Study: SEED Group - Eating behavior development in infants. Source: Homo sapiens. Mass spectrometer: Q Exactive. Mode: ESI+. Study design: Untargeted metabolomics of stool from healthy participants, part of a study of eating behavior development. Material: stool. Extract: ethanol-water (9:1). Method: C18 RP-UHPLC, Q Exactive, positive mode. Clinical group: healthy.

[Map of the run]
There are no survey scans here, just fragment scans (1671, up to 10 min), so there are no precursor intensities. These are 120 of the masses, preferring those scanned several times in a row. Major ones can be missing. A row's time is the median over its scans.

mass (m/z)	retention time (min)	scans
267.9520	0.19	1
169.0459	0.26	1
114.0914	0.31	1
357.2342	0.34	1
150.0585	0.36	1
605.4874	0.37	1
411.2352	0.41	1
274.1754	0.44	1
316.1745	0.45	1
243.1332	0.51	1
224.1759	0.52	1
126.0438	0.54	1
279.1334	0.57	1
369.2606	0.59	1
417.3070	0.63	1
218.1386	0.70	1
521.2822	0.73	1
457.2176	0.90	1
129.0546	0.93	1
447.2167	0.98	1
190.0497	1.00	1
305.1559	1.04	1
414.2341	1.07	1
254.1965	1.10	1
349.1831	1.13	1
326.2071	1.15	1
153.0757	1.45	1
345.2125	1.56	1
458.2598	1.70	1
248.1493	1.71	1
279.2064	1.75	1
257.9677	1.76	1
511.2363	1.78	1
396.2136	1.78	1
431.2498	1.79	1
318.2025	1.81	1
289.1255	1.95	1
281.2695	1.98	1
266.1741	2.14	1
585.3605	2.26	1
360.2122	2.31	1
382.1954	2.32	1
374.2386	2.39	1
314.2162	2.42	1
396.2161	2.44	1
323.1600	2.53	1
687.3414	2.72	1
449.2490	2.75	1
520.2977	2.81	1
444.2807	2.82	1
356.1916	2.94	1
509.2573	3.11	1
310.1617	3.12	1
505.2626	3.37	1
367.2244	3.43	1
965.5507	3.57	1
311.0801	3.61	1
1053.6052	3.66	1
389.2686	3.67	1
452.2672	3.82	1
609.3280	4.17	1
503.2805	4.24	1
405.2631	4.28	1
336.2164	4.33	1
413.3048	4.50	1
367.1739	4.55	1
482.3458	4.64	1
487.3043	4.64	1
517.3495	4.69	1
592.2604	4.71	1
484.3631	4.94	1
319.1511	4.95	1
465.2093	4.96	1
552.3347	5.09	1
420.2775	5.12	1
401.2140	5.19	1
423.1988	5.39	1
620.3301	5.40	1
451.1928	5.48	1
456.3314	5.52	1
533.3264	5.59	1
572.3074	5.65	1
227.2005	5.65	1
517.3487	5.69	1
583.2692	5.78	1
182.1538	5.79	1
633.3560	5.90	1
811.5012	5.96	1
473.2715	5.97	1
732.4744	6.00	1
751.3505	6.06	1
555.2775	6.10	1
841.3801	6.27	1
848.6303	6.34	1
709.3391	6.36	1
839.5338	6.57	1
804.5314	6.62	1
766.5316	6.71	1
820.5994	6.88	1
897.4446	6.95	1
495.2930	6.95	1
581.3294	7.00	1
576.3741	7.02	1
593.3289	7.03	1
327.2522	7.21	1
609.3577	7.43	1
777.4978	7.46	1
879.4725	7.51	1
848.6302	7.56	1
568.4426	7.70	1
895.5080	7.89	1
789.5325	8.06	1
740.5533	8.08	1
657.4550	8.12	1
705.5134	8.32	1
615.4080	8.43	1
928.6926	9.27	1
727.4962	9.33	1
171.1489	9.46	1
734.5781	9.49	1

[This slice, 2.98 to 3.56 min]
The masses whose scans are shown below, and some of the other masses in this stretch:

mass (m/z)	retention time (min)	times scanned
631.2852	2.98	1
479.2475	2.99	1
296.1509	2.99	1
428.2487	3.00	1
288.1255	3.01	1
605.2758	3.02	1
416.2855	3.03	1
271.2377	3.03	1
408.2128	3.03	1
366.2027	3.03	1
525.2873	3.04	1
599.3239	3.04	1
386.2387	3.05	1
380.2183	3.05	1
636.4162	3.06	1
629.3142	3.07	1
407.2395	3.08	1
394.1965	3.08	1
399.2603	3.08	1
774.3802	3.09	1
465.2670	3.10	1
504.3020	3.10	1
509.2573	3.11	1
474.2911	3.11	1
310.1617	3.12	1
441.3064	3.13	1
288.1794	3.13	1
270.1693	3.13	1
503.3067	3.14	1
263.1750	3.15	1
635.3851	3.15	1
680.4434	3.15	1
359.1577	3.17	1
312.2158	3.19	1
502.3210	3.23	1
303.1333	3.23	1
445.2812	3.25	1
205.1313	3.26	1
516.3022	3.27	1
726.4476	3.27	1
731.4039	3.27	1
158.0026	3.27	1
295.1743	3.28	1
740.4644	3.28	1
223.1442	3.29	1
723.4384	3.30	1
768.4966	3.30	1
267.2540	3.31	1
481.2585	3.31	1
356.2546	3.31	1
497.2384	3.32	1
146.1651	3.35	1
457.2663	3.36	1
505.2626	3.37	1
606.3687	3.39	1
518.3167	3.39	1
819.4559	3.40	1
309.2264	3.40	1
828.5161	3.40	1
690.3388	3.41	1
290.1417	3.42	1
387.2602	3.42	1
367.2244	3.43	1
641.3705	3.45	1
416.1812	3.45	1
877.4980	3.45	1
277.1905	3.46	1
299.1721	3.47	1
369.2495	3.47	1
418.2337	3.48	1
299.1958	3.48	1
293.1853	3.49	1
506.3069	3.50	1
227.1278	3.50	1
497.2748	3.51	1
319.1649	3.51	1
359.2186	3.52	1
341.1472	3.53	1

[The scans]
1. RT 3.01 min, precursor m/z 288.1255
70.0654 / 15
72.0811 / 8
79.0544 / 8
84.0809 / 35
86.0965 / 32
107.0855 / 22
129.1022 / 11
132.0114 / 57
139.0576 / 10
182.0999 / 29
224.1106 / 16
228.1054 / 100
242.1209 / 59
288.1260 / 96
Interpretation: C13H22NO4S+; most likely C13H21NO4S as [M+H]+. No structure assigned. (p = 0.88). Likely class: Carboxylic acids and derivatives.
Annotated peaks: 70.0654: C4H8N+ | 72.0811: C4H10N+ | 79.0544: C6H7+ | 84.0809: C5H10N+ | 86.0965: C5H12N+ | 107.0855: C8H11+ | 132.0114: C4H6NO2S+ | 139.0576: C8H11S+ | 182.0999: C10H16NS+ | 224.1106: C12H18NOS+ (loss of CH2O2 + H2O) | 228.1054: C11H18NO2S+ (loss of C2H4O2) | 242.1209: C12H20NO2S+ (loss of CH2O2) | 288.1260: C13H22NO4S+ (precursor)

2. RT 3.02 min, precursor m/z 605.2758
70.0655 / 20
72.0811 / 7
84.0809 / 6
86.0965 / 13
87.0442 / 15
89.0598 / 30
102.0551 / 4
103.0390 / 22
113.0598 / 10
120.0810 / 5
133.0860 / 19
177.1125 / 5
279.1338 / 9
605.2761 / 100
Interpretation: Low-mass fragments fit 120.0810 C8H10N+, 103.0390 C4H7O3+, 102.0551 C4H8NO2+, 89.0598 C4H9O2+, 87.0442 C4H7O2+, 86.0965 C5H12N+, 84.0809 C5H10N+, 72.0811 C4H10N+, 70.0655 C4H8N+. Commonly read as 120.0810 (phenylalanine immonium), 89.0598 (polyethylene glycol unit), 86.0965 (leucine or isoleucine immonium), though other structures fit. Formula candidates: C23H45N2O16+, score 0.16.

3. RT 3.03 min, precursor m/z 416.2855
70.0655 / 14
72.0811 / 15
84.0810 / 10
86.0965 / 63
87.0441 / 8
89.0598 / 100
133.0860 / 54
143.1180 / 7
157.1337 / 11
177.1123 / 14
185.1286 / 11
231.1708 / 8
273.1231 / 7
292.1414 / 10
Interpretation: Composition C18H42NO9+; not identified further. (p = 0.97). Likely class: Organooxygen compounds. This scan alone may not settle the call.
Annotated peaks: 87.0441: C4H7O2+ | 89.0598: C4H9O2+ | 177.1123: C8H17O4+

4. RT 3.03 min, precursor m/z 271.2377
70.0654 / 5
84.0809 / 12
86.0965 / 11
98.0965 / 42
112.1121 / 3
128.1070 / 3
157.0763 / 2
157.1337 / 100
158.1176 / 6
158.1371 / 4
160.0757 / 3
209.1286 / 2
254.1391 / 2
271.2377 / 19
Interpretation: Ion formula probably C15H31N2O2+. (p = 0.58).
Annotated peaks: 70.0654: C4H8N+ | 84.0809: C5H10N+ | 86.0965: C5H12N+ | 98.0965: C6H12N+ | 157.1337: C8H17N2O+ | 158.1176: C8H16NO2+ | 271.2377: C15H31N2O2+ (precursor)

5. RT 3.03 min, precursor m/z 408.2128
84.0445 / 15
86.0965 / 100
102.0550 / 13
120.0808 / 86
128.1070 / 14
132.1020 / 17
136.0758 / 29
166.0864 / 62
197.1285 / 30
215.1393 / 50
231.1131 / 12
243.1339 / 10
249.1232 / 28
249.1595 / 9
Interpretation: Tentatively Glu-Ile-Phe, CCC(C)C(NC(=O)C(N)CCC(=O)O)C(=O)NC(Cc1ccccc1)C(=O)O or a related isomer (C20H29N3O6, [M+H]+). (p = 0.53). Likely class: Polypeptides.
Annotated peaks: 84.0445: C4H6NO+ | 86.0965: C5H12N+ | 102.0550: C4H8NO2+ | 120.0808: C8H10N+ | 128.1070: C7H14NO+ | 132.1020: C6H14NO2+ | 136.0758: C8H10NO+ | 166.0864: C9H12NO2+ | 197.1285: C10H17N2O2+ | 215.1393: C10H19N2O3+ | 231.1131: C13H15N2O2+ | 243.1339: C11H19N2O4+ | 249.1232: C13H17N2O3+ | 249.1595: C14H21N2O2+

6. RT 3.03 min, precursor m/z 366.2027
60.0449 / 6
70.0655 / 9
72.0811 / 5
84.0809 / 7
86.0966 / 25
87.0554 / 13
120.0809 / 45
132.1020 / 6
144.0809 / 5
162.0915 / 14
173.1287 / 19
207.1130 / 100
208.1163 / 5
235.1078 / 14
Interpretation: C18H28N3O5+; most likely C18H27N3O5 as [M+H]+. No structure assigned. (p = 0.98). Likely class: Polypeptides.
Candidates for C18H27N3O5 [M+H]+, with the chance of each: Ser-Phe-Leu, CC(C)CC(NC(=O)C(Cc1ccccc1)NC(=O)C(N)CO)C(=O)O, p=0.20 | Ser-Phe-Ile, CCC(C)C(NC(=O)C(Cc1ccccc1)NC(=O)C(N)CO)C(=O)O, p=0.14 | other, p=0.66
Annotated peaks: 60.0449: C2H6NO+ | 70.0655: C4H8N+ | 72.0811: C4H10N+ | 84.0809: C5H10N+ | 86.0966: C5H12N+ | 87.0554: C3H7N2O+ | 120.0809: C8H10N+ | 132.1020: C6H14NO2+ | 144.0809: C10H10N+ | 162.0915: C10H12NO+ | 173.1287: C8H17N2O2+ | 207.1130: C11H15N2O2+ | 235.1078: C12H15N2O3+

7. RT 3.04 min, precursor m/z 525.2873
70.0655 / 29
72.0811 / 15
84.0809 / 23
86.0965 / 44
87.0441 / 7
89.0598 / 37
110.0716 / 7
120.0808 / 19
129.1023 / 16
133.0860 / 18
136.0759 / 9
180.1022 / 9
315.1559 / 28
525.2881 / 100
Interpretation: Low-mass fragments fit 136.0759 C8H10NO+, 120.0808 C8H10N+, 89.0598 C4H9O2+, 87.0441 C4H7O2+, 86.0965 C5H12N+, 84.0809 C5H10N+, 72.0811 C4H10N+, 70.0655 C4H8N+. Commonly read as 136.0759 (tyrosine immonium), 120.0808 (phenylalanine immonium), 89.0598 (polyethylene glycol unit), though other structures fit.

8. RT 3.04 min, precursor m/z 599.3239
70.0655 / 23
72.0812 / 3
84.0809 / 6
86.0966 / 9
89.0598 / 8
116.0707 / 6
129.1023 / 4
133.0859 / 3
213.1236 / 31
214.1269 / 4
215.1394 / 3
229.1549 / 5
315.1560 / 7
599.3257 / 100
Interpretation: Low-mass fragments fit 116.0707 C5H10NO2+, 89.0598 C4H9O2+, 86.0966 C5H12N+, 84.0809 C5H10N+, 72.0812 C4H10N+, 70.0655 C4H8N+. Commonly read as 89.0598 (polyethylene glycol unit), 86.0966 (leucine or isoleucine immonium), 84.0809 (lysine or pipecolate immonium), though other structures fit.

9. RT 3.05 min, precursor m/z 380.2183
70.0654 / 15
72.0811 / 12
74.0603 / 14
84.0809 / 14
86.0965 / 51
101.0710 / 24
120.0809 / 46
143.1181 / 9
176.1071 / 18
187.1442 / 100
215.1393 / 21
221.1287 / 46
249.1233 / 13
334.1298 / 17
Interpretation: C19H30N3O5+; most likely C19H29N3O5 as [M+H]+. No structure assigned. (p = 0.98). Likely class: Polypeptides.
Candidates for C19H29N3O5 [M+H]+, with the chance of each: Thr-Phe-Ile, CCC(C)C(NC(=O)C(Cc1ccccc1)NC(=O)C(N)C(C)O)C(=O)O, p=0.16 | Thr-Phe-Leu, CC(C)CC(NC(=O)C(Cc1ccccc1)NC(=O)C(N)C(C)O)C(=O)O, p=0.05 | other, p=0.79
Annotated peaks: 70.0654: C4H8N+ | 72.0811: C4H10N+ | 74.0603: C3H8NO+ | 84.0809: C5H10N+ | 86.0965: C5H12N+ | 101.0710: C4H9N2O+ | 120.0809: C8H10N+ | 143.1181: C7H15N2O+ | 176.1071: C11H14NO+ | 187.1442: C9H19N2O2+ | 215.1393: C10H19N2O3+ | 221.1287: C12H17N2O2+ | 249.1233: C13H17N2O3+

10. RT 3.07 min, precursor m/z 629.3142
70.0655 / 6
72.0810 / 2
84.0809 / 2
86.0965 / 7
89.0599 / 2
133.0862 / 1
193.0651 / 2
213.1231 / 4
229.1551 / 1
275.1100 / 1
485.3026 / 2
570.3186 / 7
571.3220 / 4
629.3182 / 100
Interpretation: Low-mass fragments fit 89.0599 C4H9O2+, 86.0965 C5H12N+, 84.0809 C5H10N+, 72.0810 C4H10N+, 70.0655 C4H8N+. Commonly read as 89.0599 (polyethylene glycol unit), 86.0965 (leucine or isoleucine immonium), 84.0809 (lysine or pipecolate immonium), though other structures fit.

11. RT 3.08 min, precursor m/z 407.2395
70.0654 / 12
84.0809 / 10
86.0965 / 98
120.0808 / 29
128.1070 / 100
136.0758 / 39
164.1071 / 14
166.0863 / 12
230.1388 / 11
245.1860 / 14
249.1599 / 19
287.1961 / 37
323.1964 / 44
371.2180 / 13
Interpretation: Ion formula probably C18H35N2O8+. (p = 0.54).
Annotated peaks: 70.0654: C4H8N+ | 84.0809: C5H10N+ | 86.0965: C5H12N+ | 120.0808: C8H10N+ | 128.1070: C7H14NO+ | 136.0758: C8H10NO+ | 164.1071: C10H14NO+ | 166.0863: C9H12NO2+ | 230.1388: C11H20NO4+ | 245.1860: C12H25N2O3+ | 287.1961: C14H27N2O4+ | 323.1964: C17H27N2O4+ | 371.2180: C18H31N2O6+ (loss of 2 H2O)

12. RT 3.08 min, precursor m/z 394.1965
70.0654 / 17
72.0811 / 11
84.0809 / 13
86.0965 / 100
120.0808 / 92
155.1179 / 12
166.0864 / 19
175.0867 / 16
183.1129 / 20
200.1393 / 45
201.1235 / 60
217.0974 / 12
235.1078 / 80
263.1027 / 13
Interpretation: C19H28N3O6+; most likely C19H27N3O6 as [M+H]+. No structure assigned. (p = 0.99). Likely class: Polypeptides.
Candidates for C19H27N3O6 [M+H]+, with the chance of each: Asp-Phe-Ile, CCC(C)C(NC(=O)C(Cc1ccccc1)NC(=O)C(N)CC(=O)O)C(=O)O, p=0.17 | Asp-Ile-Phe, CCC(C)C(NC(=O)C(N)CC(=O)O)C(=O)NC(Cc1ccccc1)C(=O)O, p=0.04 | other, p=0.79
Annotated peaks: 70.0654: C4H8N+ | 72.0811: C4H10N+ | 84.0809: C5H10N+ | 86.0965: C5H12N+ | 120.0808: C8H10N+ | 155.1179: C8H15N2O+ | 166.0864: C9H12NO2+ | 175.0867: C10H11N2O+ | 183.1129: C9H15N2O2+ | 200.1393: C9H18N3O2+ | 201.1235: C9H17N2O3+ | 217.0974: C12H13N2O2+ | 235.1078: C12H15N2O3+ | 263.1027: C13H15N2O4+

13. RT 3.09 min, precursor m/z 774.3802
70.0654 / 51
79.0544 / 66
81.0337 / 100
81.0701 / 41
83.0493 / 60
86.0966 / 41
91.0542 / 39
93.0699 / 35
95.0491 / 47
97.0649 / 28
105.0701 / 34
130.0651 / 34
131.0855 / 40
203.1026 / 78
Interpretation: Low-mass fragments fit 131.0855 C10H11+, 130.0651 C9H8N+, 105.0701 C8H9+, 93.0699 C7H9+, 91.0542 C7H7+, 86.0966 C5H12N+, 81.0701 C6H9+, 79.0544 C6H7+, 70.0654 C4H8N+. Commonly read as 130.0651 (indole methylene), 91.0542 (benzyl or tropylium), 86.0966 (leucine or isoleucine immonium), though other structures fit.

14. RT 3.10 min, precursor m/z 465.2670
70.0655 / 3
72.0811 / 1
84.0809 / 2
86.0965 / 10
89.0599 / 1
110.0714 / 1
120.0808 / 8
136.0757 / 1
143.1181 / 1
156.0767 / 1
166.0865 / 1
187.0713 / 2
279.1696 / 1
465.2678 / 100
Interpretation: C21H38N4NaO6+; most likely C21H38N4O6 as [M+Na]+. No structure assigned. This ion alone may not settle the call. (p = 0.82).
Annotated peaks: 70.0655: C4H8N+ | 72.0811: C4H10N+ | 84.0809: C5H10N+ | 86.0965: C5H12N+ | 110.0714: C5H8N3+ | 120.0808: C8H10N+ | 136.0757: C8H10NO+ | 143.1181: C7H15N2O+ | 156.0767: C6H10N3O2+ | 166.0865: C9H12NO2+ | 187.0713: C7H11N2O4+ | 465.2678: C21H38N4NaO6+ (precursor)

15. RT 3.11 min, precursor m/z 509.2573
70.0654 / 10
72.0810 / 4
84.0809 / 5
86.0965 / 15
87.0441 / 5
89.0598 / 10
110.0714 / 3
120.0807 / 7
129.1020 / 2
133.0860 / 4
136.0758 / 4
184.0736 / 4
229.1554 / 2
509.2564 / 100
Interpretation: Low-mass fragments fit 120.0807 C8H10N+, 89.0598 C4H9O2+, 87.0441 C4H7O2+, 86.0965 C5H12N+, 84.0809 C5H10N+, 72.0810 C4H10N+, 70.0654 C4H8N+. Commonly read as 120.0807 (phenylalanine immonium), 89.0598 (polyethylene glycol unit), 84.0809 (lysine or pipecolate immonium), though other structures fit.

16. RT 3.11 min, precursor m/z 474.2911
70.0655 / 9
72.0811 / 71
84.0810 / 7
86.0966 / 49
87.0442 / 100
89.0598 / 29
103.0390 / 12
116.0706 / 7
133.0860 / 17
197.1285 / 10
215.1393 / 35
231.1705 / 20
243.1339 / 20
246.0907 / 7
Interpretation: Composition C20H44NO11+; not identified further. This scan alone may not settle the call. (p = 0.94).
Annotated peaks: 87.0442: C4H7O2+ | 89.0598: C4H9O2+ | 103.0390: C4H7O3+

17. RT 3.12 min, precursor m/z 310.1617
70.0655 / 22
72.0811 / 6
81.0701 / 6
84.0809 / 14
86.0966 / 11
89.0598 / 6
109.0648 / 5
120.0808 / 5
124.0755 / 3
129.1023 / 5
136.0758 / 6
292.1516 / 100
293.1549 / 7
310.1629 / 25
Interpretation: C14H25NNaO5+; most likely C14H25NO5 as [M+Na]+. No structure assigned. This ion alone may not settle the call. (p = 0.83).
Annotated peaks: 70.0655: C4H8N+ | 72.0811: C4H10N+ | 81.0701: C6H9+ | 84.0809: C5H10N+ | 86.0966: C5H12N+ | 89.0598: C4H9O2+ | 109.0648: C7H9O+ | 120.0808: C8H10N+ | 136.0758: C8H10NO+ | 292.1516: C14H23NNaO4+ (loss of H2O) | 310.1629: C14H25NNaO5+ (precursor)

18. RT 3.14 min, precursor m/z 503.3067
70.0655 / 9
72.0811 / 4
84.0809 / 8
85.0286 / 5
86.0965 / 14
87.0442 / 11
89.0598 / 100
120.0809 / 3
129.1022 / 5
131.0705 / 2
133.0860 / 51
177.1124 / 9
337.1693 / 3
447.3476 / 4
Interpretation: Low-mass fragments fit 89.0598 C4H9O2+, 87.0442 C4H7O2+, 86.0965 C5H12N+, 85.0286 C4H5O2+, 84.0809 C5H10N+, 70.0655 C4H8N+. Commonly read as 89.0598 (polyethylene glycol unit), though other structures fit. Formula candidates: C23H43N4O8+, score 0.09.

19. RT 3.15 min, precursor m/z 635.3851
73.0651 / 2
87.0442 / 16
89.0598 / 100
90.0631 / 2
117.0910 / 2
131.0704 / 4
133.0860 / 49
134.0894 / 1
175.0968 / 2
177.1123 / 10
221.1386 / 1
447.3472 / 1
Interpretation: [M+H]+ of C28H58O15, probably HO-PEG14-OH, OCCOCCOCCOCCOCCOCCOCCOCCOCCOCCOCCOCCOCCOCCO. (p = 0.83). Likely class: Organooxygen compounds.
Candidates for C28H58O15 [M+H]+, with the chance of each: HO-PEG14-OH, OCCOCCOCCOCCOCCOCCOCCOCCOCCOCCOCCOCCOCCOCCO, p=0.83 | other, p=0.17
Annotated peaks: 87.0442: C4H7O2+ | 89.0598: C4H9O2+ (piece *CCOCCO) | 177.1123: C8H17O4+ (piece *CCOCCOCCOCCO)

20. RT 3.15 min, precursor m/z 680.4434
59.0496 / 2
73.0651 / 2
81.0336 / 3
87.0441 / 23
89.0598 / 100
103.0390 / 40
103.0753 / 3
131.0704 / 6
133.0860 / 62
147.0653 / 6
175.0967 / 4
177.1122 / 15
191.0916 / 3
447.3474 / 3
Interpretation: Tentatively OCCOCCOCCOCCOCCOCCOCCCCOCCOCCOCCOCCOCCOCCOCCO or a related isomer (C30H62O15, [M+NH4]+). (p = 0.52). Likely class: Organooxygen compounds.
Annotated peaks: 87.0441: C4H7O2+ | 89.0598: C4H9O2+ | 103.0390: C4H7O3+ | 131.0704: C6H11O3+ | 147.0653: C6H11O4+ | 177.1122: C8H17O4+

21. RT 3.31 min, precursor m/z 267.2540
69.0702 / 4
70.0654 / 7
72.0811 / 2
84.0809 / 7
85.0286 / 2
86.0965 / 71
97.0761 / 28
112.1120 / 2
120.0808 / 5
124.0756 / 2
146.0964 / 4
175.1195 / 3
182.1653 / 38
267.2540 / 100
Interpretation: C15H31N4+; most likely C15H30N4 as [M+H]+. No structure assigned. (p = 0.74).
Annotated peaks: 69.0702: C5H9+ | 70.0654: C4H8N+ | 84.0809: C5H10N+ | 86.0965: C5H12N+ | 97.0761: C5H9N2+ | 120.0808: C8H10N+ | 146.0964: C10H12N+ | 182.1653: C10H20N3+ (loss of C5H11N) | 267.2540: C15H31N4+ (precursor)

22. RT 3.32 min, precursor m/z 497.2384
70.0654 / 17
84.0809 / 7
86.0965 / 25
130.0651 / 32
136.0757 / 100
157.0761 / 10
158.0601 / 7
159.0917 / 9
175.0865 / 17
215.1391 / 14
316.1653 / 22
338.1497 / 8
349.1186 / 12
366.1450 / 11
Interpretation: Ion formula probably C26H33N4O6+. (p = 0.58).
Annotated peaks: 70.0654: C4H8N+ | 84.0809: C5H10N+ | 86.0965: C5H12N+ | 130.0651: C9H8N+ | 136.0757: C8H10NO+ | 157.0761: C10H9N2+ | 158.0601: C10H8NO+ | 159.0917: C10H11N2+ | 175.0865: C10H11N2O+ | 215.1391: C10H19N2O3+ | 316.1653: C17H22N3O3+ | 338.1497: C19H20N3O3+ | 349.1186: C20H17N2O4+ | 366.1450: C20H20N3O4+

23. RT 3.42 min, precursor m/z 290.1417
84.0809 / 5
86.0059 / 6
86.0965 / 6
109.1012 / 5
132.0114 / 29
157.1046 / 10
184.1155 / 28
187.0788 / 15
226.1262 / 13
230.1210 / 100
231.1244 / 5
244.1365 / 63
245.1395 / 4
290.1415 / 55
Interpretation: C13H24NO4S+; most likely C13H23NO4S as [M+H]+. No structure assigned. (p = 0.71). Likely class: Carboxylic acids and derivatives.
Annotated peaks: 84.0809: C5H10N+ | 86.0059: C3H4NS+ | 86.0965: C5H12N+ | 109.1012: C8H13+ | 132.0114: C4H6NO2S+ | 157.1046: C9H17S+ | 184.1155: C10H18NS+ | 187.0788: C9H15O2S+ | 226.1262: C12H20NOS+ (loss of CH2O2 + H2O) | 230.1210: C11H20NO2S+ (loss of C2H4O2) | 244.1365: C12H22NO2S+ (loss of CH2O2) | 290.1415: C13H24NO4S+ (precursor)

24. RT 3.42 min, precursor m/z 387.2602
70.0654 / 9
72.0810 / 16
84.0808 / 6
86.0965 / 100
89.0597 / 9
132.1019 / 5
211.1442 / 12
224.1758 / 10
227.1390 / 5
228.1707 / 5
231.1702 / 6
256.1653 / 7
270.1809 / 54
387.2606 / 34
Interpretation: C18H35N4O5+; most likely C18H34N4O5 as [M+H]+. No structure assigned. (p = 0.97). Likely class: Carboxylic acids and derivatives.
Annotated peaks: 70.0654: C4H8N+ | 72.0810: C4H10N+ | 84.0808: C5H10N+ | 86.0965: C5H12N+ | 132.1019: C6H14NO2+ | 211.1442: C11H19N2O2+ | 224.1758: C12H22N3O+ | 227.1390: C11H19N2O3+ | 228.1707: C11H22N3O2+ | 231.1702: C11H23N2O3+ | 256.1653: C12H22N3O3+ | 270.1809: C13H24N3O3+ | 387.2606: C18H35N4O5+ (precursor)

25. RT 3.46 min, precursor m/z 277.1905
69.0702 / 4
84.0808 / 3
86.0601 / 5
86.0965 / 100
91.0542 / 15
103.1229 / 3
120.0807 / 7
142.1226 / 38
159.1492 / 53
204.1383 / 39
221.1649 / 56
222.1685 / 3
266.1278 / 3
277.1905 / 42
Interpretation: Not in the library, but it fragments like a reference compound (CCC(=O)NCCCCCNC(C)=O) offset by +76.0313 = +C6H4. That gives C16H24N2O2 ([M+H]+). The formula is firmer than the structure.
Annotated peaks: 69.0702: C5H9+ | 84.0808: C5H10N+ | 86.0601: C4H8NO+ | 86.0965: C5H12N+ | 103.1229: C5H15N2+ | 142.1226: C8H16NO+ | 159.1492: C8H19N2O+ | 204.1383: C13H18NO+ (loss of C3H7NO) | 221.1649: C13H21N2O+ (loss of C3H4O) | 277.1905: C16H25N2O2+ (precursor)

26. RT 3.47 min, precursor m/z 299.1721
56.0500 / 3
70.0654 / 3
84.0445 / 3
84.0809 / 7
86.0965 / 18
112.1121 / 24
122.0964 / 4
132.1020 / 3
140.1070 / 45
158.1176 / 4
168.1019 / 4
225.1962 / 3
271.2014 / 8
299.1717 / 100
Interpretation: Appears at about the same time as scan 25, and the two masses fit one molecule, C16H24N2O2, as [M+H]+ there and [M+Na]+ here. So this ion is probably C16H24N2NaO2+.
Annotated peaks: 56.0500: C3H6N+ | 70.0654: C4H8N+ | 84.0445: C4H6NO+ | 84.0809: C5H10N+ | 86.0965: C5H12N+ | 112.1121: C7H14N+ | 122.0964: C8H12N+ | 132.1020: C6H14NO2+ | 140.1070: C8H14NO+ | 158.1176: C8H16NO2+ | 168.1019: C9H14NO2+ | 299.1717: C16H24N2NaO2+ (precursor)

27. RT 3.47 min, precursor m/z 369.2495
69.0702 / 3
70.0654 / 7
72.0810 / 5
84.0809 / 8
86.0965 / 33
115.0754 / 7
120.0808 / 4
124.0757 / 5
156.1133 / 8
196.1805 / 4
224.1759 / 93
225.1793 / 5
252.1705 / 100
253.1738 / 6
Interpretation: Composition C18H33N4O4+; not identified further. This ion alone may not settle the call. (p = 0.93).
Annotated peaks: 70.0654: C4H8N+ | 72.0810: C4H10N+ | 84.0809: C5H10N+ | 86.0965: C5H12N+ | 115.0754: C6H11O2+ | 124.0757: C7H10NO+ | 156.1133: C7H14N3O+ | 196.1805: C11H22N3+ | 224.1759: C12H22N3O+ | 252.1705: C13H22N3O2+

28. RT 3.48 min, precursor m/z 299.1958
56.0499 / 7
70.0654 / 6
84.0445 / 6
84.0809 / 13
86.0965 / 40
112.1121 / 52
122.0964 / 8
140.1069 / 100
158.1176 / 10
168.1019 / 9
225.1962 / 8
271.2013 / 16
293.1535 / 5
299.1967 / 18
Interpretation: Composition C15H27N2O4+; not identified further. (p = 0.98). Likely class: Carboxylic acids and derivatives.
Annotated peaks: 56.0499: C3H6N+ | 70.0654: C4H8N+ | 84.0445: C4H6NO+ | 84.0809: C5H10N+ | 86.0965: C5H12N+ | 112.1121: C7H14N+ | 122.0964: C8H12N+ | 140.1069: C8H14NO+ | 158.1176: C8H16NO2+ | 168.1019: C9H14NO2+ | 225.1962: C13H25N2O+ (loss of C2H2O3) | 271.2013: C14H27N2O3+ (loss of CO) | 299.1967: C15H27N2O4+ (precursor)

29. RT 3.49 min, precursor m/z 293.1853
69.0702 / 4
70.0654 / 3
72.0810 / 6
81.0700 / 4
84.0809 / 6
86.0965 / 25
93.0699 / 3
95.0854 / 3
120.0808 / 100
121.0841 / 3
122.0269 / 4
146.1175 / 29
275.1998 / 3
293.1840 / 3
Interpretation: C16H25N2O3+; most likely C16H24N2O3 as [M+H]+. No structure assigned. (p = 0.96). Likely class: Carboxylic acids and derivatives.
Candidates for C16H24N2O3 [M+H]+, with the chance of each: COC(=O)C(CC(C)C)NC(=O)C(N)Cc1ccccc1, p=0.20 | other, p=0.80
Annotated peaks: 69.0702: C5H9+ | 72.0810: C4H10N+ | 84.0809: C5H10N+ | 86.0965: C5H12N+ | 120.0808: C8H10N+ | 146.1175: C7H16NO2+ | 293.1840: C16H25N2O3+ (precursor)

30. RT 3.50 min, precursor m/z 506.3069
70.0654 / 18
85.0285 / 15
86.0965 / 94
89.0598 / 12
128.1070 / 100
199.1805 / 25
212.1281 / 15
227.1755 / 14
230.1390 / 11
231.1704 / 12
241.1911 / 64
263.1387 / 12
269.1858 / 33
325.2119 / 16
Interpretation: Ion formula probably C23H44N3O9+. (p = 0.73).
Annotated peaks: 70.0654: C4H8N+ | 85.0285: C4H5O2+ | 86.0965: C5H12N+ | 89.0598: C4H9O2+ | 128.1070: C7H14NO+ | 199.1805: C11H23N2O+ | 212.1281: C11H18NO3+ | 227.1755: C12H23N2O2+ | 230.1390: C11H20NO4+ | 231.1704: C11H23N2O3+ | 241.1911: C13H25N2O2+ | 263.1387: C14H19N2O3+ | 269.1858: C14H25N2O3+ | 325.2119: C17H29N2O4+

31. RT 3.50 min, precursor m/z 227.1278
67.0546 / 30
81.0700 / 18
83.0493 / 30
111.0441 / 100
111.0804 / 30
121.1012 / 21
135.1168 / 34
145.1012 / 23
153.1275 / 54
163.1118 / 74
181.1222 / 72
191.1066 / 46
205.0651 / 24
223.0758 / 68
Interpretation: Formula only (level 4): C12H18O4, [M+H]+.
Annotated peaks: 67.0546: C5H7+ | 81.0700: C6H9+ | 83.0493: C5H7O+ | 111.0441: C6H7O2+ | 111.0804: C7H11O+ | 121.1012: C9H13+ | 135.1168: C10H15+ (loss of C2H4O4) | 145.1012: C11H13+ | 153.1275: C10H17O+ (loss of C2H2O3) | 163.1118: C11H15O+ (loss of CH2O2 + H2O) | 181.1222: C11H17O2+ (loss of CH2O2) | 191.1066: C12H15O2+ (loss of 2 H2O)

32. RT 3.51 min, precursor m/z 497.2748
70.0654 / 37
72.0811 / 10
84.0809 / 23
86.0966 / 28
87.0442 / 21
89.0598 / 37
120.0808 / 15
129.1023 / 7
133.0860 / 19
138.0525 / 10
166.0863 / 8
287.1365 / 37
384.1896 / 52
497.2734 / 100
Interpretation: Ion formula probably C25H38N4NaO5+. This ion alone may not settle the call. (p = 0.51).
Annotated peaks: 70.0654: C4H8N+ | 72.0811: C4H10N+ | 84.0809: C5H10N+ | 86.0966: C5H12N+ | 87.0442: C4H7O2+ | 120.0808: C8H10N+ | 129.1023: C6H13N2O+ | 138.0525: C5H9NNaO2+ | 166.0863: C9H12NO2+ | 497.2734: C25H38N4NaO5+ (precursor)

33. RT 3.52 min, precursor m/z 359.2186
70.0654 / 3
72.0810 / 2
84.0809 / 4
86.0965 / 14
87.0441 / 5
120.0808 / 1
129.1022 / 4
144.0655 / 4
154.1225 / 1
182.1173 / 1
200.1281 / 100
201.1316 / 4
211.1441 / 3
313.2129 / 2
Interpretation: C17H31N2O6+; most likely C17H30N2O6 as [M+H]+. No structure assigned. (p = 0.96). Likely class: Carboxylic acids and derivatives.
Annotated peaks: 86.0965: C5H12N+ | 87.0441: C4H7O2+ | 144.0655: C6H10NO3+ | 200.1281: C10H18NO3+

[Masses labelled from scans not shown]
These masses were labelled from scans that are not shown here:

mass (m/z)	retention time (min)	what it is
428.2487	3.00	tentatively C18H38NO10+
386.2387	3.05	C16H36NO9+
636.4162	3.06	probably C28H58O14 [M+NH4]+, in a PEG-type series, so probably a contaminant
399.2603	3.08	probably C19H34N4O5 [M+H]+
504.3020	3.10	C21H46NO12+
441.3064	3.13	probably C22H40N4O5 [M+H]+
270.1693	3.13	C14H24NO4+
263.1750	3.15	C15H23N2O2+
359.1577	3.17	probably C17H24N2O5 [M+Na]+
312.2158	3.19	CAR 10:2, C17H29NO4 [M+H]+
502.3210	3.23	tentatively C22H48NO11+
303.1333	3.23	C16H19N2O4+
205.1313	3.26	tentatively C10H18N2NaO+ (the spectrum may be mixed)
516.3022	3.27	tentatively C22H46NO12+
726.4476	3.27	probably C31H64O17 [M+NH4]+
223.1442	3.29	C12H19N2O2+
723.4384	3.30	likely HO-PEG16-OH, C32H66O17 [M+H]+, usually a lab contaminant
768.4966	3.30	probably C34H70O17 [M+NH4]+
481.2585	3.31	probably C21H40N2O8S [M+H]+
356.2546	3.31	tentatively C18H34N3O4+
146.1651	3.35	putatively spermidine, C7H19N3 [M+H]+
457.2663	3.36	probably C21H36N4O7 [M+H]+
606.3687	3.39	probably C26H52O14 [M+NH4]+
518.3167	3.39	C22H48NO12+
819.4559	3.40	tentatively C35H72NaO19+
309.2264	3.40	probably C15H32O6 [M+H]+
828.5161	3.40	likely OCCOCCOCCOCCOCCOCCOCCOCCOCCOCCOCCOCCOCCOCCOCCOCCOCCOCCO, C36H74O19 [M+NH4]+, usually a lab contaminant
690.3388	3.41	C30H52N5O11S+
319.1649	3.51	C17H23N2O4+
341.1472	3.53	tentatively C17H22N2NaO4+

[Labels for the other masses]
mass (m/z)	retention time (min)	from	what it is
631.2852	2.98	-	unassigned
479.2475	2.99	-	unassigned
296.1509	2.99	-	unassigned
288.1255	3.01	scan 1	probably C13H21NO4S [M+H]+
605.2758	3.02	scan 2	unassigned
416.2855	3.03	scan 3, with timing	probably C18H42NO9+, though it may just be [M+NH4]+ of the molecule that gives 399.2603 (C19H34N4O5)
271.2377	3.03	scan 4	tentatively C15H31N2O2+
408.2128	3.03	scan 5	tentatively Glu-Ile-Phe or an isomer, C20H29N3O6 [M+H]+
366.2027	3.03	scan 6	probably C18H27N3O5 [M+H]+
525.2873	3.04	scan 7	unassigned
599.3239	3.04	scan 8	unassigned
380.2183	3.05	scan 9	probably C19H29N3O5 [M+H]+
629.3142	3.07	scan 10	unassigned
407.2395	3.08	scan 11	tentatively C18H35N2O8+
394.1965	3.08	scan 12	probably C19H27N3O6 [M+H]+
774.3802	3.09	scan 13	unassigned
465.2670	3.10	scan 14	probably C21H38N4O6 [M+Na]+
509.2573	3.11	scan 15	unassigned
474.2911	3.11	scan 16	probably C20H44NO11+
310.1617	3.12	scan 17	probably C14H25NO5 [M+Na]+
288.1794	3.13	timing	probably [M+H]+ of the molecule that gives 310.1617 (C14H25NO5)
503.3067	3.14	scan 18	unassigned
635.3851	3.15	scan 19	likely HO-PEG14-OH, C28H58O15 [M+H]+, usually a lab contaminant
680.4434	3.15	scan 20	tentatively OCCOCCOCCOCCOCCOCCOCCCCOCCOCCOCCOCCOCCOCCOCCO or an isomer, C30H62O15 [M+NH4]+, usually a lab contaminant
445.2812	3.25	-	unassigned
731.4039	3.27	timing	probably [M+Na]+ of the molecule that gives 726.4476 (C31H64O17)
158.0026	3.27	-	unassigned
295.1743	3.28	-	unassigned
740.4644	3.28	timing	probably [M+NH4]+ of the molecule that gives 723.4384 (likely HO-PEG16-OH), usually a lab contaminant
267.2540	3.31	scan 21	probably C15H30N4 [M+H]+
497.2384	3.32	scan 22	tentatively C26H33N4O6+
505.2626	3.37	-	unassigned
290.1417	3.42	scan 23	probably C13H23NO4S [M+H]+
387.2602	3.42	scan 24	probably C18H34N4O5 [M+H]+
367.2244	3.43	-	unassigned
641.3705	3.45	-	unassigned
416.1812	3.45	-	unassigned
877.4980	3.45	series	likely a PEG-type polymer or detergent, one of a series 44.026 Da apart in neutral mass
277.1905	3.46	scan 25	probably C16H24N2O2 [M+H]+
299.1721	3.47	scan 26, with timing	probably [M+Na]+ of the molecule that gives 277.1905 (C16H24N2O2)
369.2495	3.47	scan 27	probably C18H33N4O4+
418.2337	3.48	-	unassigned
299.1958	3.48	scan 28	C15H27N2O4+
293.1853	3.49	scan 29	probably C16H24N2O3 [M+H]+
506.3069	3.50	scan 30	tentatively C23H44N3O9+
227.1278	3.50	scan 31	probably C12H18O4 [M+H]+
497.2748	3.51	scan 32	tentatively C25H38N4NaO5+
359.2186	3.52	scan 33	probably C17H30N2O6 [M+H]+

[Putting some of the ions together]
- At 3.12 min, 2 masses probably come from one molecule, C14H25NO5: 310.1617 [M+Na]+ and 288.1794 [M+H]+.
- At 3.27 min, 2 masses probably come from one molecule, C31H64O17: 726.4476 [M+NH4]+ and 731.4039 [M+Na]+.
- At 3.30 min, 2 masses probably come from one molecule, likely HO-PEG16-OH (C32H66O17), usually a lab contaminant: 723.4384 [M+H]+ and 740.4644 [M+NH4]+.
- At 3.46 min, 2 masses probably come from one molecule, C16H24N2O2: 277.1905 [M+H]+ and 299.1721 [M+Na]+.